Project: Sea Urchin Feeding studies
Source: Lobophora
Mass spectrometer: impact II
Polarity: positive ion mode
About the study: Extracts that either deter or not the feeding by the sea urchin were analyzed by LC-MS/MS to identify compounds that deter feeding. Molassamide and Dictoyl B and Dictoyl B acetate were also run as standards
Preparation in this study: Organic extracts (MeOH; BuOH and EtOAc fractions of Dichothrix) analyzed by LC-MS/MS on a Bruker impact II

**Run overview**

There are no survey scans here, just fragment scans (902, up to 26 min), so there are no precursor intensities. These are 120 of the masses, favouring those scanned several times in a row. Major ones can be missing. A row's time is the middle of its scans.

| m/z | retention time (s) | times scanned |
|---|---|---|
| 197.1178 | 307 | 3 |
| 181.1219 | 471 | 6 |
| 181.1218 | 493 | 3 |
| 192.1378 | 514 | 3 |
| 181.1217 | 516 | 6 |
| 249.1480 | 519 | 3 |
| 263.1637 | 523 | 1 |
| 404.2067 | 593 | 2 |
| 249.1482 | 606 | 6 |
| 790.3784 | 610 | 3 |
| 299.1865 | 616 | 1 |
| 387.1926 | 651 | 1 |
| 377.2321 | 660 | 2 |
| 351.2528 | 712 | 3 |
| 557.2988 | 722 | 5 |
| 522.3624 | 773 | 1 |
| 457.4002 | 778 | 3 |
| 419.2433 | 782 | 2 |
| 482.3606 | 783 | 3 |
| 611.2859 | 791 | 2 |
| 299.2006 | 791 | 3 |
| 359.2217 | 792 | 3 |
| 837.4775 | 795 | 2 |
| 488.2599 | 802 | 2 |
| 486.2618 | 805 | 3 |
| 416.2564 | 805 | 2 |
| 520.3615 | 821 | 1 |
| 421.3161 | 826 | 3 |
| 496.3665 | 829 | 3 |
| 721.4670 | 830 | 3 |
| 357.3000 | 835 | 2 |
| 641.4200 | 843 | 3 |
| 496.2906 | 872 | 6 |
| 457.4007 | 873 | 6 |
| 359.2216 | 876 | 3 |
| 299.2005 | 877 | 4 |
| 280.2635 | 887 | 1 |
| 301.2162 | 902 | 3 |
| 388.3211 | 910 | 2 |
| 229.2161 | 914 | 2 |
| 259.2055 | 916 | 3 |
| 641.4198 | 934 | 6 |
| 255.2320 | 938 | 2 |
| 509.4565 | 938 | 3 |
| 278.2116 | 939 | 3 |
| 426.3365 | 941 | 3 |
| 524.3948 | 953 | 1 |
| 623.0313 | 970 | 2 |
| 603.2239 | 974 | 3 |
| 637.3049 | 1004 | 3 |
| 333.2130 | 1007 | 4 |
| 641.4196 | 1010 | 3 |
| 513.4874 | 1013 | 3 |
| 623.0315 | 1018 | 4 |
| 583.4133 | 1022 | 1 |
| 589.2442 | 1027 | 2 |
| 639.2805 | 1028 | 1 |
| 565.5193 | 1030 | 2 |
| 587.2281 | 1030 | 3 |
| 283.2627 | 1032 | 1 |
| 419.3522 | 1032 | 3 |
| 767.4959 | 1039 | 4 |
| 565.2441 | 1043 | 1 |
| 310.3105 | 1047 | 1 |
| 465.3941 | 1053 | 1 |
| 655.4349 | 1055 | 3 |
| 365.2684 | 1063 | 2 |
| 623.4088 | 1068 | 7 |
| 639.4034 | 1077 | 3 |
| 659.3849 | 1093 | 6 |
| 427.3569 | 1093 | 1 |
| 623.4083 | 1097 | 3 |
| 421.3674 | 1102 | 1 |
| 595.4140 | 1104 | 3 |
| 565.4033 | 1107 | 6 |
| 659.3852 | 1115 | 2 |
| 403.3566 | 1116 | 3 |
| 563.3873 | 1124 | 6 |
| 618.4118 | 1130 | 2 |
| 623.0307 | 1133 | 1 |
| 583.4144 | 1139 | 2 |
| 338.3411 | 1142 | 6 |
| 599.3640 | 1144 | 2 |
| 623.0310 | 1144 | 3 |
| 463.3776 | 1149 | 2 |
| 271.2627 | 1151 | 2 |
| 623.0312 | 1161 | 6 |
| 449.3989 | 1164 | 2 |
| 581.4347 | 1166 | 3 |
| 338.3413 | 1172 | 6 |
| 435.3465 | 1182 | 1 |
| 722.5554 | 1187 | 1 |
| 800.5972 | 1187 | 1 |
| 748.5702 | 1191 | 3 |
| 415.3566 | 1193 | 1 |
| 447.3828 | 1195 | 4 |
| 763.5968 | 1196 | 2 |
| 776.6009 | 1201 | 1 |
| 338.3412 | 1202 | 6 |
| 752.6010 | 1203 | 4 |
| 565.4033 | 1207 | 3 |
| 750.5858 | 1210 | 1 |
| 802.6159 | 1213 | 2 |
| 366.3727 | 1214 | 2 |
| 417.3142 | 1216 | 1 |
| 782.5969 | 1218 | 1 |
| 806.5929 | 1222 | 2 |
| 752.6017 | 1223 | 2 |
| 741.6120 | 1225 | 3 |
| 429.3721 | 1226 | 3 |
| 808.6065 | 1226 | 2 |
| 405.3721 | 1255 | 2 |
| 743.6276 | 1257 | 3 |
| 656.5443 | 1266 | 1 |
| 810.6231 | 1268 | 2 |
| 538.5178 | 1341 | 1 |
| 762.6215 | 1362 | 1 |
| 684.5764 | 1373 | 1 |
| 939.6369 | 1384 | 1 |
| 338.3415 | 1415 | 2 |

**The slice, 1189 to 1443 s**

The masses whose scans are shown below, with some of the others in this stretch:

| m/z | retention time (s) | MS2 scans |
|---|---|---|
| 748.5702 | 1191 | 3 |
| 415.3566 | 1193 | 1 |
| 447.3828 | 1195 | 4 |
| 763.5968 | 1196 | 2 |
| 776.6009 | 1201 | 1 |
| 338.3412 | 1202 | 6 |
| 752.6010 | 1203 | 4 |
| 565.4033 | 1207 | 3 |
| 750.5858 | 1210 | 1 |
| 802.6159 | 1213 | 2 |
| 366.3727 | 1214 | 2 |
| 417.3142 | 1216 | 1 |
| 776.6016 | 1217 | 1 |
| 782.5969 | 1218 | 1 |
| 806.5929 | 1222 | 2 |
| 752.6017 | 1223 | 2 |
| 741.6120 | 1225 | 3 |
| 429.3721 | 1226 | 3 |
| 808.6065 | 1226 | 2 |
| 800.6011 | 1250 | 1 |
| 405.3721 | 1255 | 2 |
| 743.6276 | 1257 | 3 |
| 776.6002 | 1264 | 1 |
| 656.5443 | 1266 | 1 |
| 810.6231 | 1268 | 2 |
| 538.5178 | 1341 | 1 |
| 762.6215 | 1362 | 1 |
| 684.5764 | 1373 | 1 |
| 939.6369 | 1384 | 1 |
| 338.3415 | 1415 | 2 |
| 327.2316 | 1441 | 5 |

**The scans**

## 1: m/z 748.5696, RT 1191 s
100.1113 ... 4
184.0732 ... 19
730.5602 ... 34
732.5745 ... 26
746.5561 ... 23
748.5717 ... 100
Mass differences fit H2O to 730.5602. Ranked ion formulas (unconfirmed): C44H78NO8+ 0.73; C42H79NNaO8+ 0.16. If right, neutral C44H77NO8, [M+H]+. Under C44H78NO8+: fragment formulas: 730.5602 C44H76NO7+, 100.1113 C6H14N+.

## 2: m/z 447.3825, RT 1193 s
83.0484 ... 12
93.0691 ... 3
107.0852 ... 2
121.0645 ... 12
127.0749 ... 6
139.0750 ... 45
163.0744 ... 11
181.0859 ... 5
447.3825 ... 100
C29H51O3+; most likely C29H50O3 as [M+H]+. No structure assigned. Confidence 0.96.
Ranked candidates for C29H50O3 [M+H]+:
  0.18 CC1=C(C)C(=O)C2(CCC(C)CCCC(C)CCCC(C)CCCC(C)C)OC2(C)C1=O
  0.12 CC1=C(C)C2=C(CCC(C)(CCCC(C)CCCC(C)CCCC(C)C)O2)C(C)(O)C1=O
  0.07 CC1=C(C)C(C)(O)C(=O)C2=C1OC(C)(CCCC(C)CCCC(C)CCCC(C)C)CC2
  0.63 not listed
Annotated peaks:
  83.0484 C5H7O+
  93.0691 C7H9+
  107.0852 C8H11+
  121.0645 C8H9O+
  127.0749 C7H11O2+
  139.0750 C8H11O2+
  163.0744 C10H11O2+
  181.0859 C10H13O3+
  447.3825 precursor

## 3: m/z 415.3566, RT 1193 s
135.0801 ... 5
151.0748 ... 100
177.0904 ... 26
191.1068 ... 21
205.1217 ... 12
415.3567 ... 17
Best ion formula, uncertain: C28H47O2+. Confidence 0.87. Class: Prenol lipids.
Annotated peaks:
  135.0801 C9H11O+
  151.0748 C9H11O2+
  177.0904 C11H13O2+
  191.1068 C12H15O2+
  205.1217 C13H17O2+
  415.3567 precursor

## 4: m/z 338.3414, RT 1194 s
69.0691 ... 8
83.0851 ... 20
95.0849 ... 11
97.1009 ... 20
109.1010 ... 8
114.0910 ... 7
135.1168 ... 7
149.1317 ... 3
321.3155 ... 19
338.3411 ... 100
Level 3: C22H43NO | [M+H]+ | FA 22:1 amide or isomer. Belongs to fatty acid amide.
Annotated peaks:
  69.0691 C5H9+
  83.0851 C6H11+
  95.0849 C7H11+
  97.1009 C7H13+
  109.1010 C8H13+
  114.0910 C6H12NO+
  135.1168 C10H15+
  149.1317 C11H17+
  321.3155 C22H41O+ (loss of NH3)
  338.3411 precursor

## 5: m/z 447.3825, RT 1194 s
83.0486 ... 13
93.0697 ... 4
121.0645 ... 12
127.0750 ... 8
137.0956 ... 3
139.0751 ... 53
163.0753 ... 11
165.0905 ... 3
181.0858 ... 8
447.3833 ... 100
Composition C29H51O3+; not identified further. Confidence 1.00.
Annotated peaks:
  83.0486 C5H7O+
  93.0697 C7H9+
  121.0645 C8H9O+
  127.0750 C7H11O2+
  137.0956 C9H13O+
  139.0751 C8H11O2+
  163.0753 C10H11O2+
  165.0905 C10H13O2+
  181.0858 C10H13O3+
  447.3833 precursor

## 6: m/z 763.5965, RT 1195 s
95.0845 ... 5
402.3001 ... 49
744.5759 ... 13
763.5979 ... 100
A weak lead: PE 36:1, C41H80NO8P, [M+NH4]+. Confidence 0.53.
Annotated peaks:
  95.0845 C7H11+
  402.3001 C25H40NO3+
  763.5979 precursor

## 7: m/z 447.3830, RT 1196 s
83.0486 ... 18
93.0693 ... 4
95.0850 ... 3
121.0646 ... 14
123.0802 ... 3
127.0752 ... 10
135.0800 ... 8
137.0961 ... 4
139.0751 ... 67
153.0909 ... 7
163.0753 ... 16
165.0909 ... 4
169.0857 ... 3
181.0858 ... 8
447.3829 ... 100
Composition C29H51O3+; not identified further. Confidence 1.00.
Annotated peaks:
  83.0486 C5H7O+
  93.0693 C7H9+
  95.0850 C7H11+
  121.0646 C8H9O+
  123.0802 C8H11O+
  127.0752 C7H11O2+
  135.0800 C9H11O+
  137.0961 C9H13O+
  139.0751 C8H11O2+
  153.0909 C9H13O2+
  163.0753 C10H11O2+
  165.0909 C10H13O2+
  169.0857 C9H13O3+
  181.0858 C10H13O3+
  447.3829 precursor

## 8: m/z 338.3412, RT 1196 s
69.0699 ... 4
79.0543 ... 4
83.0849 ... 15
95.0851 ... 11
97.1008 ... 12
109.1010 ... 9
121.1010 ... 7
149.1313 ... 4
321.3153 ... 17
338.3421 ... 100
Composition C22H44NO+; not identified further. Confidence 1.00. Class: Fatty Acyls.
Annotated peaks:
  69.0699 C5H9+
  79.0543 C6H7+
  83.0849 C6H11+
  95.0851 C7H11+
  97.1008 C7H13+
  109.1010 C8H13+
  121.1010 C9H13+
  149.1313 C11H17+
  321.3153 C22H41O+ (loss of NH3)
  338.3421 precursor

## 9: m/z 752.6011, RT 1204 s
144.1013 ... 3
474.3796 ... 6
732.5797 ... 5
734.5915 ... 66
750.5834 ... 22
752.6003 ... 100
Mass differences fit H2O to 734.5915. Ranked ion formulas (unconfirmed): C42H83NNaO8+ 0.81. If right, neutral C42H83NO8, [M+Na]+. Under C42H83NNaO8+: fragment formulas: 734.5915 C42H81NNaO7+, 474.3796 C26H52NO6+, 144.1013 C7H14NO2+.

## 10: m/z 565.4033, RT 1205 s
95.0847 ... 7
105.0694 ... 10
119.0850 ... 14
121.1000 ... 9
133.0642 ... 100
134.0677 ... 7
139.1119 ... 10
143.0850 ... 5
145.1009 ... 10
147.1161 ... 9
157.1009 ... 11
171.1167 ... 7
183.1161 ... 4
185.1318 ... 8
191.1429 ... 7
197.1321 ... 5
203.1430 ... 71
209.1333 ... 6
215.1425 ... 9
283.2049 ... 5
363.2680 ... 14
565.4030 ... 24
Level 2: Canthaxanthin (Euglenanone) | C40H52O2 | [M+H]+ | CC(C=CC=C(C)C=CC1=C(C)C(=O)CCC1(C)C)=CC=CC=C(C)C=CC=C(C)C=CC1=C(C)C(=O)CCC1(C)C. (Lipids and lipid-like molecules > Prenol lipids).
Annotated peaks:
  95.0847 C7H11+
  119.0850 C9H11+
  133.0642 C9H9O+
  139.1119 C9H15O+
  145.1009 C11H13+
  157.1009 C12H13+
  171.1167 C13H15+
  183.1161 C14H15+
  185.1318 C14H17+
  191.1429 C13H19O+
  197.1321 C15H17+
  203.1430 C14H19O+
  215.1425 C15H19O+
  363.2680 C26H35O+
  565.4030 precursor

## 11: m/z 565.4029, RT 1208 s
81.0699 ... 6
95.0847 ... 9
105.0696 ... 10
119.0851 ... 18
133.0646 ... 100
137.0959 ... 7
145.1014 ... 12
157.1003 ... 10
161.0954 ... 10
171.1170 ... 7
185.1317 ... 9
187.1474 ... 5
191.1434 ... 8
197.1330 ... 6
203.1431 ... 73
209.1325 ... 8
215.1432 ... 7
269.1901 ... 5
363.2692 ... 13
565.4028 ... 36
C40H52O2, seen as [M+H]+. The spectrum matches Canthaxanthin (Euglenanone), C(=CC=C(C)C=CC=C(C)C=CC1=C(C)C(=O)CCC1(C)C)C=C(C)C=CC=C(C)C=CC1=C(C)C(=O)CCC1(C)C (MSI level 2). Compound class: Lipids and lipid-like molecules > Prenol lipids.
Annotated peaks:
  95.0847 C7H11+
  119.0851 C9H11+
  133.0646 C9H9O+
  145.1014 C11H13+
  157.1003 C12H13+
  171.1170 C13H15+
  185.1317 C14H17+
  187.1474 C14H19+
  191.1434 C13H19O+
  197.1330 C15H17+
  203.1431 C14H19O+
  209.1325 C16H17+
  215.1432 C15H19O+
  269.1901 C19H25O+
  363.2692 C26H35O+
  565.4028 precursor

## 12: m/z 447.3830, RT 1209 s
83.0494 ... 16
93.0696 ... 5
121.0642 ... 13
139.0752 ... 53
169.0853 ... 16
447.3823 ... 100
Composition C29H51O3+; not identified further. Confidence 0.92.
Ranked candidates for C29H50O3 [M+H]+:
  0.12 CCC(C)CC(C)CC(C)CC(C)CCCCCCCCC1=C(C)C(=O)C=C(OC)C1=O
  0.08 2-(4-nonylphenoxy)ethyl dodecanoate, CCCCCCCCCCCC(=O)OCCOc1ccc(CCCCCCCCC)cc1
  0.80 not listed
Annotated peaks:
  83.0494 C5H7O+
  93.0696 C7H9+
  121.0642 C8H9O+
  139.0752 C8H11O2+
  169.0853 C9H13O3+
  447.3823 precursor

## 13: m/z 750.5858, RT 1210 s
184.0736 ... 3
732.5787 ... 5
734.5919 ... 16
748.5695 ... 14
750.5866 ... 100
Best ion formula, uncertain: C44H80NO8+.

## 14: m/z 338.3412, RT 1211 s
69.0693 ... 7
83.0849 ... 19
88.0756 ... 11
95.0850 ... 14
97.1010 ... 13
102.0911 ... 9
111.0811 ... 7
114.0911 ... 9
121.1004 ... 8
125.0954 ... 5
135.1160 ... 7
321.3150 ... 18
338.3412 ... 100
A weak lead: FA 22:1 amide, C22H43NO, [M+H]+. Confidence 0.57.
Annotated peaks:
  69.0693 C5H9+
  83.0849 C6H11+
  88.0756 C4H10NO+
  95.0850 C7H11+
  97.1010 C7H13+
  102.0911 C5H12NO+
  111.0811 C7H11O+
  114.0911 C6H12NO+
  121.1004 C9H13+
  125.0954 C8H13O+
  135.1160 C10H15+
  321.3150 C22H41O+ (loss of NH3)
  338.3412 precursor

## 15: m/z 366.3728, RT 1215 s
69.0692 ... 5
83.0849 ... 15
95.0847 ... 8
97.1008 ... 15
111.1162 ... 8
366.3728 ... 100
Composition C24H48NO+; not identified further. Confidence 0.97.
Annotated peaks:
  69.0692 C5H9+
  83.0849 C6H11+
  95.0847 C7H11+
  97.1008 C7H13+
  111.1162 C8H15+
  366.3728 precursor

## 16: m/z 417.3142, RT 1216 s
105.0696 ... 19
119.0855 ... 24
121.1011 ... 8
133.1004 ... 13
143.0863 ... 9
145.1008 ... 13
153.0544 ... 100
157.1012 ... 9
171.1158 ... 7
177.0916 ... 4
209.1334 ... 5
Small ions: 157.1012 C12H13+, 153.0544 C8H9O3+, 145.1008 C11H13+, 133.1004 C10H13+, 121.1011 C9H13+, 119.0855 C9H11+, 105.0696 C8H9+. Ranked ion formulas (unconfirmed): C22H45N2O3S+ 0.36.

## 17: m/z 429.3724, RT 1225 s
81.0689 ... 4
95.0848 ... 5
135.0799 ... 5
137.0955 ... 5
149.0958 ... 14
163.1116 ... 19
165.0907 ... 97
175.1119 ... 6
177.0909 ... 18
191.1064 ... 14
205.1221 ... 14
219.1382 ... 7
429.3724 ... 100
Composition C29H49O2+; not identified further. Confidence 0.98. Class: Prenol lipids.
Annotated peaks:
  81.0689 C6H9+
  95.0848 C7H11+
  135.0799 C9H11O+
  137.0955 C9H13O+
  149.0958 C10H13O+
  163.1116 C11H15O+
  165.0907 C10H13O2+
  175.1119 C12H15O+
  177.0909 C11H13O2+
  191.1064 C12H15O2+
  205.1221 C13H17O2+
  219.1382 C14H19O2+
  429.3724 precursor

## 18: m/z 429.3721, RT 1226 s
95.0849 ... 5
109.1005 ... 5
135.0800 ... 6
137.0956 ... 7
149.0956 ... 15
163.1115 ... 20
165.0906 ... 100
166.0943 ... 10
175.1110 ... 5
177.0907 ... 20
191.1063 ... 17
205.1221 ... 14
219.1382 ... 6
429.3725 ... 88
Composition C29H49O2+; not identified further. Confidence 0.96. Class: Prenol lipids.
Annotated peaks:
  95.0849 C7H11+
  109.1005 C8H13+
  135.0800 C9H11O+
  137.0956 C9H13O+
  149.0956 C10H13O+
  163.1115 C11H15O+
  165.0906 C10H13O2+
  175.1110 C12H15O+
  177.0907 C11H13O2+
  191.1063 C12H15O2+
  205.1221 C13H17O2+
  219.1382 C14H19O2+
  429.3725 precursor

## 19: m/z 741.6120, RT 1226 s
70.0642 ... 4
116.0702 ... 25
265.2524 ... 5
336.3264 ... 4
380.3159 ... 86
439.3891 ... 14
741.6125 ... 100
Small ions: 116.0702 C5H10NO2+. Ranked ion formulas (unconfirmed): C46H81N2O5+ 0.08.

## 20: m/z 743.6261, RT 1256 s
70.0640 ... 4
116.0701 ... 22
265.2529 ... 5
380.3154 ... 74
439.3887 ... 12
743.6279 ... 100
Small ions: 116.0701 C5H10NO2+. Ranked ion formulas (unconfirmed): C41H83N4O7+ 0.08.

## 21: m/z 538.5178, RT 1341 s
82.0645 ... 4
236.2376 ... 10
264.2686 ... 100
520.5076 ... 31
C34H68NO3+; most likely C34H67NO3 as [M+H]+. No structure assigned. Confidence 0.81. Class: Sphingolipids.
Annotated peaks:
  82.0645 C5H8N+
  236.2376 C16H30N+
  264.2686 C18H34N+
  520.5076 C34H66NO2+ (loss of H2O)

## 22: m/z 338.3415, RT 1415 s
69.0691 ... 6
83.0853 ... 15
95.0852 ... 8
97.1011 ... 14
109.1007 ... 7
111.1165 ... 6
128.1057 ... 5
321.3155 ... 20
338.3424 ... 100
Composition C22H44NO+; not identified further. Confidence 1.00. Class: Fatty Acyls.
Annotated peaks:
  69.0691 C5H9+
  83.0853 C6H11+
  95.0852 C7H11+
  97.1011 C7H13+
  109.1007 C8H13+
  111.1165 C8H15+
  321.3155 C22H41O+ (loss of NH3)
  338.3424 precursor

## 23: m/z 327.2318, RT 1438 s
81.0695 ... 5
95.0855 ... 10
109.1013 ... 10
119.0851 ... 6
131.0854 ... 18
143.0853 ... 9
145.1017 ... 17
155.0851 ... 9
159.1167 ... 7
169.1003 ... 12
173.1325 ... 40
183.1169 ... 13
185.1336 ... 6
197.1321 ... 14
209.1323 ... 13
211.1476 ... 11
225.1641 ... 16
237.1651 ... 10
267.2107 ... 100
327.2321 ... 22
Composition C22H31O2+; not identified further. Confidence 1.00.
Annotated peaks:
  81.0695 C6H9+
  95.0855 C7H11+
  109.1013 C8H13+
  119.0851 C9H11+
  131.0854 C10H11+
  143.0853 C11H11+
  145.1017 C11H13+
  155.0851 C12H11+
  159.1167 C12H15+
  169.1003 C13H13+
  173.1325 C13H17+
  183.1169 C14H15+
  197.1321 C15H17+
  209.1323 C16H17+
  211.1476 C16H19+
  225.1641 C17H21+
  267.2107 C20H27+ (loss of C2H4O2)
  327.2321 precursor

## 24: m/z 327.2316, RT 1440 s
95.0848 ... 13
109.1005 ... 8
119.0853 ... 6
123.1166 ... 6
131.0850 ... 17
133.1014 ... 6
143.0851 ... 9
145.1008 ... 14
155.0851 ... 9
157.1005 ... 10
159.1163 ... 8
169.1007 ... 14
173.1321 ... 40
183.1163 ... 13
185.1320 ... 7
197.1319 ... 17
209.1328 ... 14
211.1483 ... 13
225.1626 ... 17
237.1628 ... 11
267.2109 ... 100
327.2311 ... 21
Composition C22H31O2+; not identified further. Confidence 1.00.
Annotated peaks:
  95.0848 C7H11+
  109.1005 C8H13+
  119.0853 C9H11+
  123.1166 C9H15+
  131.0850 C10H11+
  133.1014 C10H13+
  143.0851 C11H11+
  145.1008 C11H13+
  155.0851 C12H11+
  157.1005 C12H13+
  159.1163 C12H15+
  169.1007 C13H13+
  173.1321 C13H17+
  183.1163 C14H15+
  185.1320 C14H17+
  197.1319 C15H17+
  209.1328 C16H17+
  211.1483 C16H19+
  225.1626 C17H21+
  237.1628 C18H21+ (loss of C4H10O2)
  267.2109 C20H27+ (loss of C2H4O2)
  327.2311 precursor

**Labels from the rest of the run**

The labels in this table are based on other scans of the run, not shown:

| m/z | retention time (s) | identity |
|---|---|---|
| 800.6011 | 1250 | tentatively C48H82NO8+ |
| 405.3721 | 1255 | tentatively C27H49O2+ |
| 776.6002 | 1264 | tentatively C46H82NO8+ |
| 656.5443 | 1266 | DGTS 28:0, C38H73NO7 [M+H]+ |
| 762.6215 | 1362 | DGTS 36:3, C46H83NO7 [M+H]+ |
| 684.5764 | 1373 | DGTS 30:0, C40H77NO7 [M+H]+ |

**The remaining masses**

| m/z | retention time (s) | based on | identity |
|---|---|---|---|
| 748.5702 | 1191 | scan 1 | unlabelled |
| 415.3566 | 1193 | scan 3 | tentatively C28H47O2+ |
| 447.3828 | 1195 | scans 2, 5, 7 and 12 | probably C29H50O3 [M+H]+ |
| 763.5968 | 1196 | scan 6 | tentatively PE 36:1, C41H80NO8P [M+NH4]+ |
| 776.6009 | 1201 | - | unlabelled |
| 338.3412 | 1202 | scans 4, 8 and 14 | tentatively FA 22:1 amide or an isomer, C22H43NO [M+H]+, usually a lab contaminant |
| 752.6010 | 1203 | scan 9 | unlabelled |
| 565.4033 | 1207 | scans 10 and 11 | putatively Canthaxanthin (Euglenanone), C40H52O2 [M+H]+ |
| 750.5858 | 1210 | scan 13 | tentatively C44H80NO8+ |
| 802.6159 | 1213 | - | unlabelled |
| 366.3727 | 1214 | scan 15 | C24H48NO+ |
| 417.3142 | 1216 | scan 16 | unlabelled |
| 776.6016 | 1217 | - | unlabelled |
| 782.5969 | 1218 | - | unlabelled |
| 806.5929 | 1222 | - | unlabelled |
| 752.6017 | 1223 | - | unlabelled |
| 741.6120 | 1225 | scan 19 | unlabelled |
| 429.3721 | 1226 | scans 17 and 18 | C29H49O2+ |
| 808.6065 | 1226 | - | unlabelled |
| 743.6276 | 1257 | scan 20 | unlabelled |
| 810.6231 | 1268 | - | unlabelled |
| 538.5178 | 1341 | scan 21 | probably C34H67NO3 [M+H]+ |
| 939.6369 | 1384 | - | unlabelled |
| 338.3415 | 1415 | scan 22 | C22H44NO+ |
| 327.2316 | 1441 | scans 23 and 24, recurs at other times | C22H31O2+ (perhaps background, or a peak's tail) |